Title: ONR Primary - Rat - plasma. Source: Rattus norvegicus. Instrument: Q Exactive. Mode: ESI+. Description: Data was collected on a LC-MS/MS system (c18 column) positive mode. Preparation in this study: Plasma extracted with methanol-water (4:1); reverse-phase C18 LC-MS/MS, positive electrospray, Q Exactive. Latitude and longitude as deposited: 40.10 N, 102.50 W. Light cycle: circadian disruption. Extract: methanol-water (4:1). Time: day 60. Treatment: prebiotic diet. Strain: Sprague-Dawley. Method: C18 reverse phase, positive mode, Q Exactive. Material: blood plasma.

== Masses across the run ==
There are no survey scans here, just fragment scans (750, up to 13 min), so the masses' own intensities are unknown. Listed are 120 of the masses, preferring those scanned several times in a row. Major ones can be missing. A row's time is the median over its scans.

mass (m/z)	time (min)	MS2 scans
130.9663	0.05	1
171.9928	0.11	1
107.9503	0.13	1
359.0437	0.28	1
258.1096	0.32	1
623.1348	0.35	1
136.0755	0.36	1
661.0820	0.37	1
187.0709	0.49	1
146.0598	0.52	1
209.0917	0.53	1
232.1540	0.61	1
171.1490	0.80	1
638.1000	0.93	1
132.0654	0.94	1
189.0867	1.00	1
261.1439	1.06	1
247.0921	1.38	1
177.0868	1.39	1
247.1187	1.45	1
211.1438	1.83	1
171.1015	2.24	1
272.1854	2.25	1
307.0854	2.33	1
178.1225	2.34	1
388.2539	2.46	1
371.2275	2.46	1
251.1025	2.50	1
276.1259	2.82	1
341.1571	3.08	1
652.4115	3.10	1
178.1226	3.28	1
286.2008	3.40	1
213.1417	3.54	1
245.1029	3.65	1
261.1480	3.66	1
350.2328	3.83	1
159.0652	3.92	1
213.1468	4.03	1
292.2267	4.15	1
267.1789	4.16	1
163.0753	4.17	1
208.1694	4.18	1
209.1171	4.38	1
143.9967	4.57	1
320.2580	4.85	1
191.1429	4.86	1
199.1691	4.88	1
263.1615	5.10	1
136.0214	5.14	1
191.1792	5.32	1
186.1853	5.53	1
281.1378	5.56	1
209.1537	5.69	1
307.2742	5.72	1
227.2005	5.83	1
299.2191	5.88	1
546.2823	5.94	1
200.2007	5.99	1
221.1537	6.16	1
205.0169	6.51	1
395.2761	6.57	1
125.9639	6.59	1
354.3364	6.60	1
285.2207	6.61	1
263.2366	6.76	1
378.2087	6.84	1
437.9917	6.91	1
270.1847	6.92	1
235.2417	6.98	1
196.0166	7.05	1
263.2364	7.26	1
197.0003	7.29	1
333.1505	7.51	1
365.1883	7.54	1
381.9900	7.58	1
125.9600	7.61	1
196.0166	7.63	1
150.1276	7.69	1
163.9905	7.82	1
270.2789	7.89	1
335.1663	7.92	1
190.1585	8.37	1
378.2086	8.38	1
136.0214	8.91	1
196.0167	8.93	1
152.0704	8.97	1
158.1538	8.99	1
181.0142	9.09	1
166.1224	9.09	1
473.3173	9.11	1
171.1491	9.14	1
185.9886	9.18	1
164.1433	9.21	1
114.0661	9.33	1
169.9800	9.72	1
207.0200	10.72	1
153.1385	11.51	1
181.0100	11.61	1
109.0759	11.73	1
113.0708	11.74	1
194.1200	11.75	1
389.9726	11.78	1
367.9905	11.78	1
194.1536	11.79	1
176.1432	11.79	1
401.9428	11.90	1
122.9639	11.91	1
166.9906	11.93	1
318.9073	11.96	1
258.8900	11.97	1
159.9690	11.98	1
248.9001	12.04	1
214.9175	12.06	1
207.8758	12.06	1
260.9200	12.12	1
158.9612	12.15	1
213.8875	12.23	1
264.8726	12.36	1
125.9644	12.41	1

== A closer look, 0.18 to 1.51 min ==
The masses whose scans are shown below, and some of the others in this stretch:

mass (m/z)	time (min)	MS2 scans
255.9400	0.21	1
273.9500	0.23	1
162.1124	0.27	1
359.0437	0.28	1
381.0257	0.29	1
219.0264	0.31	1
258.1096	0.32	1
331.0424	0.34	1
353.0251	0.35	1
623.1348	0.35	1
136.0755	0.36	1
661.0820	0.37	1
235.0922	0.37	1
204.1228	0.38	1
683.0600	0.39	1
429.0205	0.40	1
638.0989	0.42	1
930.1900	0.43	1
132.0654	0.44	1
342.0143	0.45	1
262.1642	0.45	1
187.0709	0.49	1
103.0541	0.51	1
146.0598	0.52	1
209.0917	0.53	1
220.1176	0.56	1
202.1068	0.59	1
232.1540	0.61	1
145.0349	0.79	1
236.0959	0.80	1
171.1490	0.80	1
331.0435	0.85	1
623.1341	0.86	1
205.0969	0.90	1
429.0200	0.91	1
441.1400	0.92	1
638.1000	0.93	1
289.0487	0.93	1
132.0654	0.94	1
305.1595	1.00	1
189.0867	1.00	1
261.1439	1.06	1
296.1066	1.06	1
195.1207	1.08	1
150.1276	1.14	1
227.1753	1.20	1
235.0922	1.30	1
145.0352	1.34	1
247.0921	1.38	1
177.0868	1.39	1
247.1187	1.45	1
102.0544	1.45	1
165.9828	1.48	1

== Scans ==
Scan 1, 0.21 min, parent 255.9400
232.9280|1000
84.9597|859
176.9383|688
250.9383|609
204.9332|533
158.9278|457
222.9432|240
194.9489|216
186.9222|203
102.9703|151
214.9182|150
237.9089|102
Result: Likely inorganic or metal-containing ion. (p = 0.80)

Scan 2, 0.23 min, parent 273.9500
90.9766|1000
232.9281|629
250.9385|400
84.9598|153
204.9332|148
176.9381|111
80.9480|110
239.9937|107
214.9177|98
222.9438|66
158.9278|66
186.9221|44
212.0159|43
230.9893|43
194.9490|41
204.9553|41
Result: Likely inorganic or metal-containing ion. (p = 0.80)

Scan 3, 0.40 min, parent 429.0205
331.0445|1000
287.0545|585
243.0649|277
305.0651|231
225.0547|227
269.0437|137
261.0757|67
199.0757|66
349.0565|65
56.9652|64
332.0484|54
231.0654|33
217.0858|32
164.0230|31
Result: Neutral losses: H3PO4 to 331.0445. Formula candidates: C16H14O12P+ 0.17.

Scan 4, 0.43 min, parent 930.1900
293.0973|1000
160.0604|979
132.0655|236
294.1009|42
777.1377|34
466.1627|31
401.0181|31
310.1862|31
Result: By mass alone: 160.0604 C6H10NO4+, 132.0655 C5H10NO3+.

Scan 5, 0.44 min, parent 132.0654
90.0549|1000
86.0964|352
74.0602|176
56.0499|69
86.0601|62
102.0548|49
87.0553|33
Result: Tentatively N-acetylalanine, CC(=O)NC(C)C(=O)O (C5H9NO3, [M+H]+). (p = 0.51). Class: Carboxylic acids and derivatives.
Fragment ions: 56.0499: C3H6N+ (C2H4O3 lost); 74.0602: C3H8NO+ (C2H2O2 lost); 86.0601: C4H8NO+ (CH2O2 lost); 90.0549: C3H8NO2+ (C2H2O lost); 102.0548: C4H8NO2+ (CH2O lost)
Chance of each structure for C5H9NO3 [M+H]+: N-acetylalanine, CC(=O)NC(C)C(=O)O (51%); not listed (49%)

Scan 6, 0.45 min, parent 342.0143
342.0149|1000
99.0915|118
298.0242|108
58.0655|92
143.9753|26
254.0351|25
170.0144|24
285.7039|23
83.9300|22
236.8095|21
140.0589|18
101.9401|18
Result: Neutral losses: CO2 to 298.0242. By mass alone: 99.0915 C5H11N2+, 58.0655 C3H8N+.

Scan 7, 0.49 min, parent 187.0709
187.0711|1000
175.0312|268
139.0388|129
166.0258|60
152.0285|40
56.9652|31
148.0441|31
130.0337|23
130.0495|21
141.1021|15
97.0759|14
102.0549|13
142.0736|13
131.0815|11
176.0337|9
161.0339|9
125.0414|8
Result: Best ion formula, uncertain: C7H11N2O4+. This ion alone may not settle the call.

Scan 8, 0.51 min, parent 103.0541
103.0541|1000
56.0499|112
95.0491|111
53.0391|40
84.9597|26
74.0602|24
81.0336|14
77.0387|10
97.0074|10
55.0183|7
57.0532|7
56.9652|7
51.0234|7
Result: The ion is C8H7+.

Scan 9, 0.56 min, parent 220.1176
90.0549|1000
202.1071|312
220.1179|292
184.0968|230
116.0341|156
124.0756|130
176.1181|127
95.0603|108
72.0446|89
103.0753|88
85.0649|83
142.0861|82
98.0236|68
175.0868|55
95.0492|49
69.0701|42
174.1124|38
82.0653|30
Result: [M+H]+ of pantothenic acid (C9H17NO5); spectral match. CC(C)(CO)C(O)C(=O)NCCC(=O)O.
Fragment ions: 69.0701: C5H9+; 72.0446: C3H6NO+; 85.0649: C5H9O+; 90.0549: C3H8NO2+; 95.0492: C6H7O+; 98.0236: C4H4NO2+; 103.0753: C5H11O2+ (piece *C(O)C(C)(C)CO); 116.0341: C4H6NO3+ (piece *C(=O)NCCC(=O)O); 124.0756: C7H10NO+; 142.0861: C7H12NO2+ (C2H6O3 lost); 174.1124: C8H16NO3+ (CH2O2 lost); 184.0968: C9H14NO3+ (2 H2O lost); 202.1071: C9H16NO4+ (H2O lost); 220.1179: precursor

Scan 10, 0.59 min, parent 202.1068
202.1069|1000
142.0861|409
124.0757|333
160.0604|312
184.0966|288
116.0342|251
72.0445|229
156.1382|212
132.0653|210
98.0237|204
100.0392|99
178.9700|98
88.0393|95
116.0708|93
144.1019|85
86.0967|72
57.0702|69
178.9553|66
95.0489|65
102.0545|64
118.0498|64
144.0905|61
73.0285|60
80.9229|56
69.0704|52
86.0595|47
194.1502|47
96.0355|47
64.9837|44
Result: Elutes with scan 9, and together they fit one molecule, C9H17NO5, as [M+H]+ there and [M+H-H2O]+ here. Tentatively pantothenic acid, CC(C)(CO)C(O)C(=O)NCCC(=O)O (C9H17NO5, [M+H-H2O]+). (p = 0.65).
Fragment ions: 57.0702: C4H9+; 69.0704: C5H9+; 72.0445: C3H6NO+; 73.0285: C3H5O2+; 86.0595: C4H8NO+; 86.0967: C5H12N+; 88.0393: C3H6NO2+; 95.0489: C6H7O+; 98.0237: C4H4NO2+; 100.0392: C4H6NO2+; 102.0545: C4H8NO2+; 116.0342: C4H6NO3+ (C5H10O lost); 116.0708: C5H10NO2+ (C4H6O2 lost); 118.0498: C4H8NO3+ (C5H8O lost); 124.0757: C7H10NO+ (C2H6O3 lost); 132.0653: C5H10NO3+ (C4H6O lost); 142.0861: C7H12NO2+ (C2H4O2 lost); 144.1019: C7H14NO2+ (C2H2O2 lost); 160.0604: C6H10NO4+ (C3H6 lost); 184.0966: C9H14NO3+ (H2O lost); 202.1069: precursor
Chance of each structure for C9H17NO5 [M+H-H2O]+: pantothenic acid, CC(C)(CO)C(O)C(=O)NCCC(=O)O (65%); not listed (35%)

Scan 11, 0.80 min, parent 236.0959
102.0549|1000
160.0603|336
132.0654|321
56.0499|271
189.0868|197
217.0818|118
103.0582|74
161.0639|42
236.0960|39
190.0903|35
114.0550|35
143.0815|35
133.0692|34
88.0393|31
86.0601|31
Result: Tentatively Ethylenediaminetriacetic acid, O=C(O)CNCCN(CC(=O)O)CC(=O)O (C8H14N2O6, [M+H]+). The selected precursor is its M+1 isotope peak. (p = 0.66)

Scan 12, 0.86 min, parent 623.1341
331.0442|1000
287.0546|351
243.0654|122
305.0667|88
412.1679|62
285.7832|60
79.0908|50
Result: Formula candidates: C38H23O9+ 0.36; C29H28NaO14+ 0.27.

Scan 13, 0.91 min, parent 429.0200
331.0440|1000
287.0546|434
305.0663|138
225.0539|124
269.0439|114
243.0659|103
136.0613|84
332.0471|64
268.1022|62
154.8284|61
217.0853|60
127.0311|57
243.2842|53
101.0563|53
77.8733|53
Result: Neutral losses: H3PO4 to 331.0440. Formula candidates: C16H14O12P+ 0.10.

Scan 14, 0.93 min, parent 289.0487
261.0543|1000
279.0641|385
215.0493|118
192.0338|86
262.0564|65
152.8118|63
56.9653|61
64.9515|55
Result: Best ion formula, uncertain: C18H9O4+. This scan alone may not settle the call. (p = 0.70).
Fragment ions: 261.0543: C17H9O3+ (CO lost)

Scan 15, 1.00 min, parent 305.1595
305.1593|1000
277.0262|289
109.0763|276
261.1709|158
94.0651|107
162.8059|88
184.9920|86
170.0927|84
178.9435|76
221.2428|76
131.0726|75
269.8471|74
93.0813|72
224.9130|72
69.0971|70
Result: Neutral losses: CO2 to 261.1709. By mass alone: 109.0763 C6H9N2+, 94.0651 C6H8N+.

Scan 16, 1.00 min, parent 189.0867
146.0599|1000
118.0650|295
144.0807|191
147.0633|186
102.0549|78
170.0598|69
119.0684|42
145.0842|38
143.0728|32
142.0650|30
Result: Best ion formula, uncertain: C7H13N2O4+. May be an in-source fragment. Much of the strong signal is not assigned to this ion.

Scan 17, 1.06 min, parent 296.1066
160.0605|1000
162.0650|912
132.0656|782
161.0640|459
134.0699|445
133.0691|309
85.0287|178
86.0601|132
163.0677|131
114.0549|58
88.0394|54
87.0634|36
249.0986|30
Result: By mass alone: 132.0656 C5H10NO3+, 114.0549 C5H8NO2+, 88.0394 C3H6NO2+, 86.0601 C4H8NO+, 85.0287 C4H5O2+.

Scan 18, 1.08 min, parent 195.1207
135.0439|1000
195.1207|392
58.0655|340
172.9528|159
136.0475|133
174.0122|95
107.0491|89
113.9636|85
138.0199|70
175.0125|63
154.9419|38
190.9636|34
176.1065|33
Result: C11H16NO2+; most likely C11H16NO2 as [M]+. No structure assigned. The selected precursor is its M+1 isotope peak. (p = 0.72)

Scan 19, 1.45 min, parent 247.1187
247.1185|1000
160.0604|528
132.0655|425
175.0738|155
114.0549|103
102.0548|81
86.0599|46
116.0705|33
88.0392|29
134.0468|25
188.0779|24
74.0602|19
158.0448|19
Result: By mass alone: 116.0705 C5H10NO2+, 114.0549 C5H8NO2+, 102.0548 C4H8NO2+, 88.0392 C3H6NO2+, 86.0599 C4H8NO+.

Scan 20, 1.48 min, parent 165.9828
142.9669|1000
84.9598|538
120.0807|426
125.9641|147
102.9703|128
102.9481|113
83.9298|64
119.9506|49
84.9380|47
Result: Likely inorganic or metal-containing ion. (p = 0.80)

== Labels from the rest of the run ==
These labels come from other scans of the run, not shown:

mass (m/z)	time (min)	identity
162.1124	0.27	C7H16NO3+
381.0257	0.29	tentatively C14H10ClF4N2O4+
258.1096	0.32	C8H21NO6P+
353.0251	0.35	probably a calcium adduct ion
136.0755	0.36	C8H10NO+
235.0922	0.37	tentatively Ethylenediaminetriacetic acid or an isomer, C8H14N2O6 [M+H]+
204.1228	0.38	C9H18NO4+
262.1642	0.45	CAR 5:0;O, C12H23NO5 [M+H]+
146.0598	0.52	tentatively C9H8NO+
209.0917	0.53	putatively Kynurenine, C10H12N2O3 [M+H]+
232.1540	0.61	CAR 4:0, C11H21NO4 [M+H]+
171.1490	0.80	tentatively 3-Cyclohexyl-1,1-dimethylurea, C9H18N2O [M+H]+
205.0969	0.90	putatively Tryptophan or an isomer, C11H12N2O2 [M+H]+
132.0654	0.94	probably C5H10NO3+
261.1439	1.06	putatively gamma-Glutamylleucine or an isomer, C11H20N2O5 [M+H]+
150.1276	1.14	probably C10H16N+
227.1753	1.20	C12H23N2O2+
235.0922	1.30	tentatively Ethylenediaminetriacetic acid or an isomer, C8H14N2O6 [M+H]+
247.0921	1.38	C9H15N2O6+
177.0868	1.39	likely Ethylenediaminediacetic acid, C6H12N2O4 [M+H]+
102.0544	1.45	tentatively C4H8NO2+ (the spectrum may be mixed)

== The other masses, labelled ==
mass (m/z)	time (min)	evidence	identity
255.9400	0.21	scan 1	probably an inorganic or metal-containing ion
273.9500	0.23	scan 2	probably an inorganic or metal-containing ion
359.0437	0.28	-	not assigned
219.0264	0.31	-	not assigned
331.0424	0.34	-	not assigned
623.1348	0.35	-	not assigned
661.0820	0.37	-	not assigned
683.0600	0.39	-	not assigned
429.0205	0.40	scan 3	not assigned
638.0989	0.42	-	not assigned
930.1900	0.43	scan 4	not assigned
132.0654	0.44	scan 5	tentatively N-acetylalanine, C5H9NO3 [M+H]+
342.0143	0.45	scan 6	not assigned
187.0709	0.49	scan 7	tentatively C7H11N2O4+
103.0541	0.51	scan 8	probably C8H7+
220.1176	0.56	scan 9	putatively pantothenic acid, C9H17NO5 [M+H]+
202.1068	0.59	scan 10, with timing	probably [M+H-H2O]+ of the molecule that gives 220.1176 (putatively pantothenic acid)
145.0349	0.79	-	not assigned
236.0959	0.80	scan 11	perhaps an isotope peak of C8H15N2O6+
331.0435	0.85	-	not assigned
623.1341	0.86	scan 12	not assigned
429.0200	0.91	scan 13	not assigned
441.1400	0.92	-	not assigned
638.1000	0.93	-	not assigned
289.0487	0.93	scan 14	tentatively C18H9O4+
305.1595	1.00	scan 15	not assigned
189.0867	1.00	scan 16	tentatively C7H13N2O4+ (the spectrum may be mixed)
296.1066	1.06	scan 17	not assigned
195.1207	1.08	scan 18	perhaps an isotope peak of C11H16NO2+
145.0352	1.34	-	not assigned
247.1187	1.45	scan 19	not assigned
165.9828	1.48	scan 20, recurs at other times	probably an inorganic or metal-containing ion (perhaps background, or a peak's tail)

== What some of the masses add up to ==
- At 0.56 min, 2 masses probably come from one molecule, putatively pantothenic acid (C9H17NO5): 220.1176 [M+H]+ and 202.1068 [M+H-H2O]+.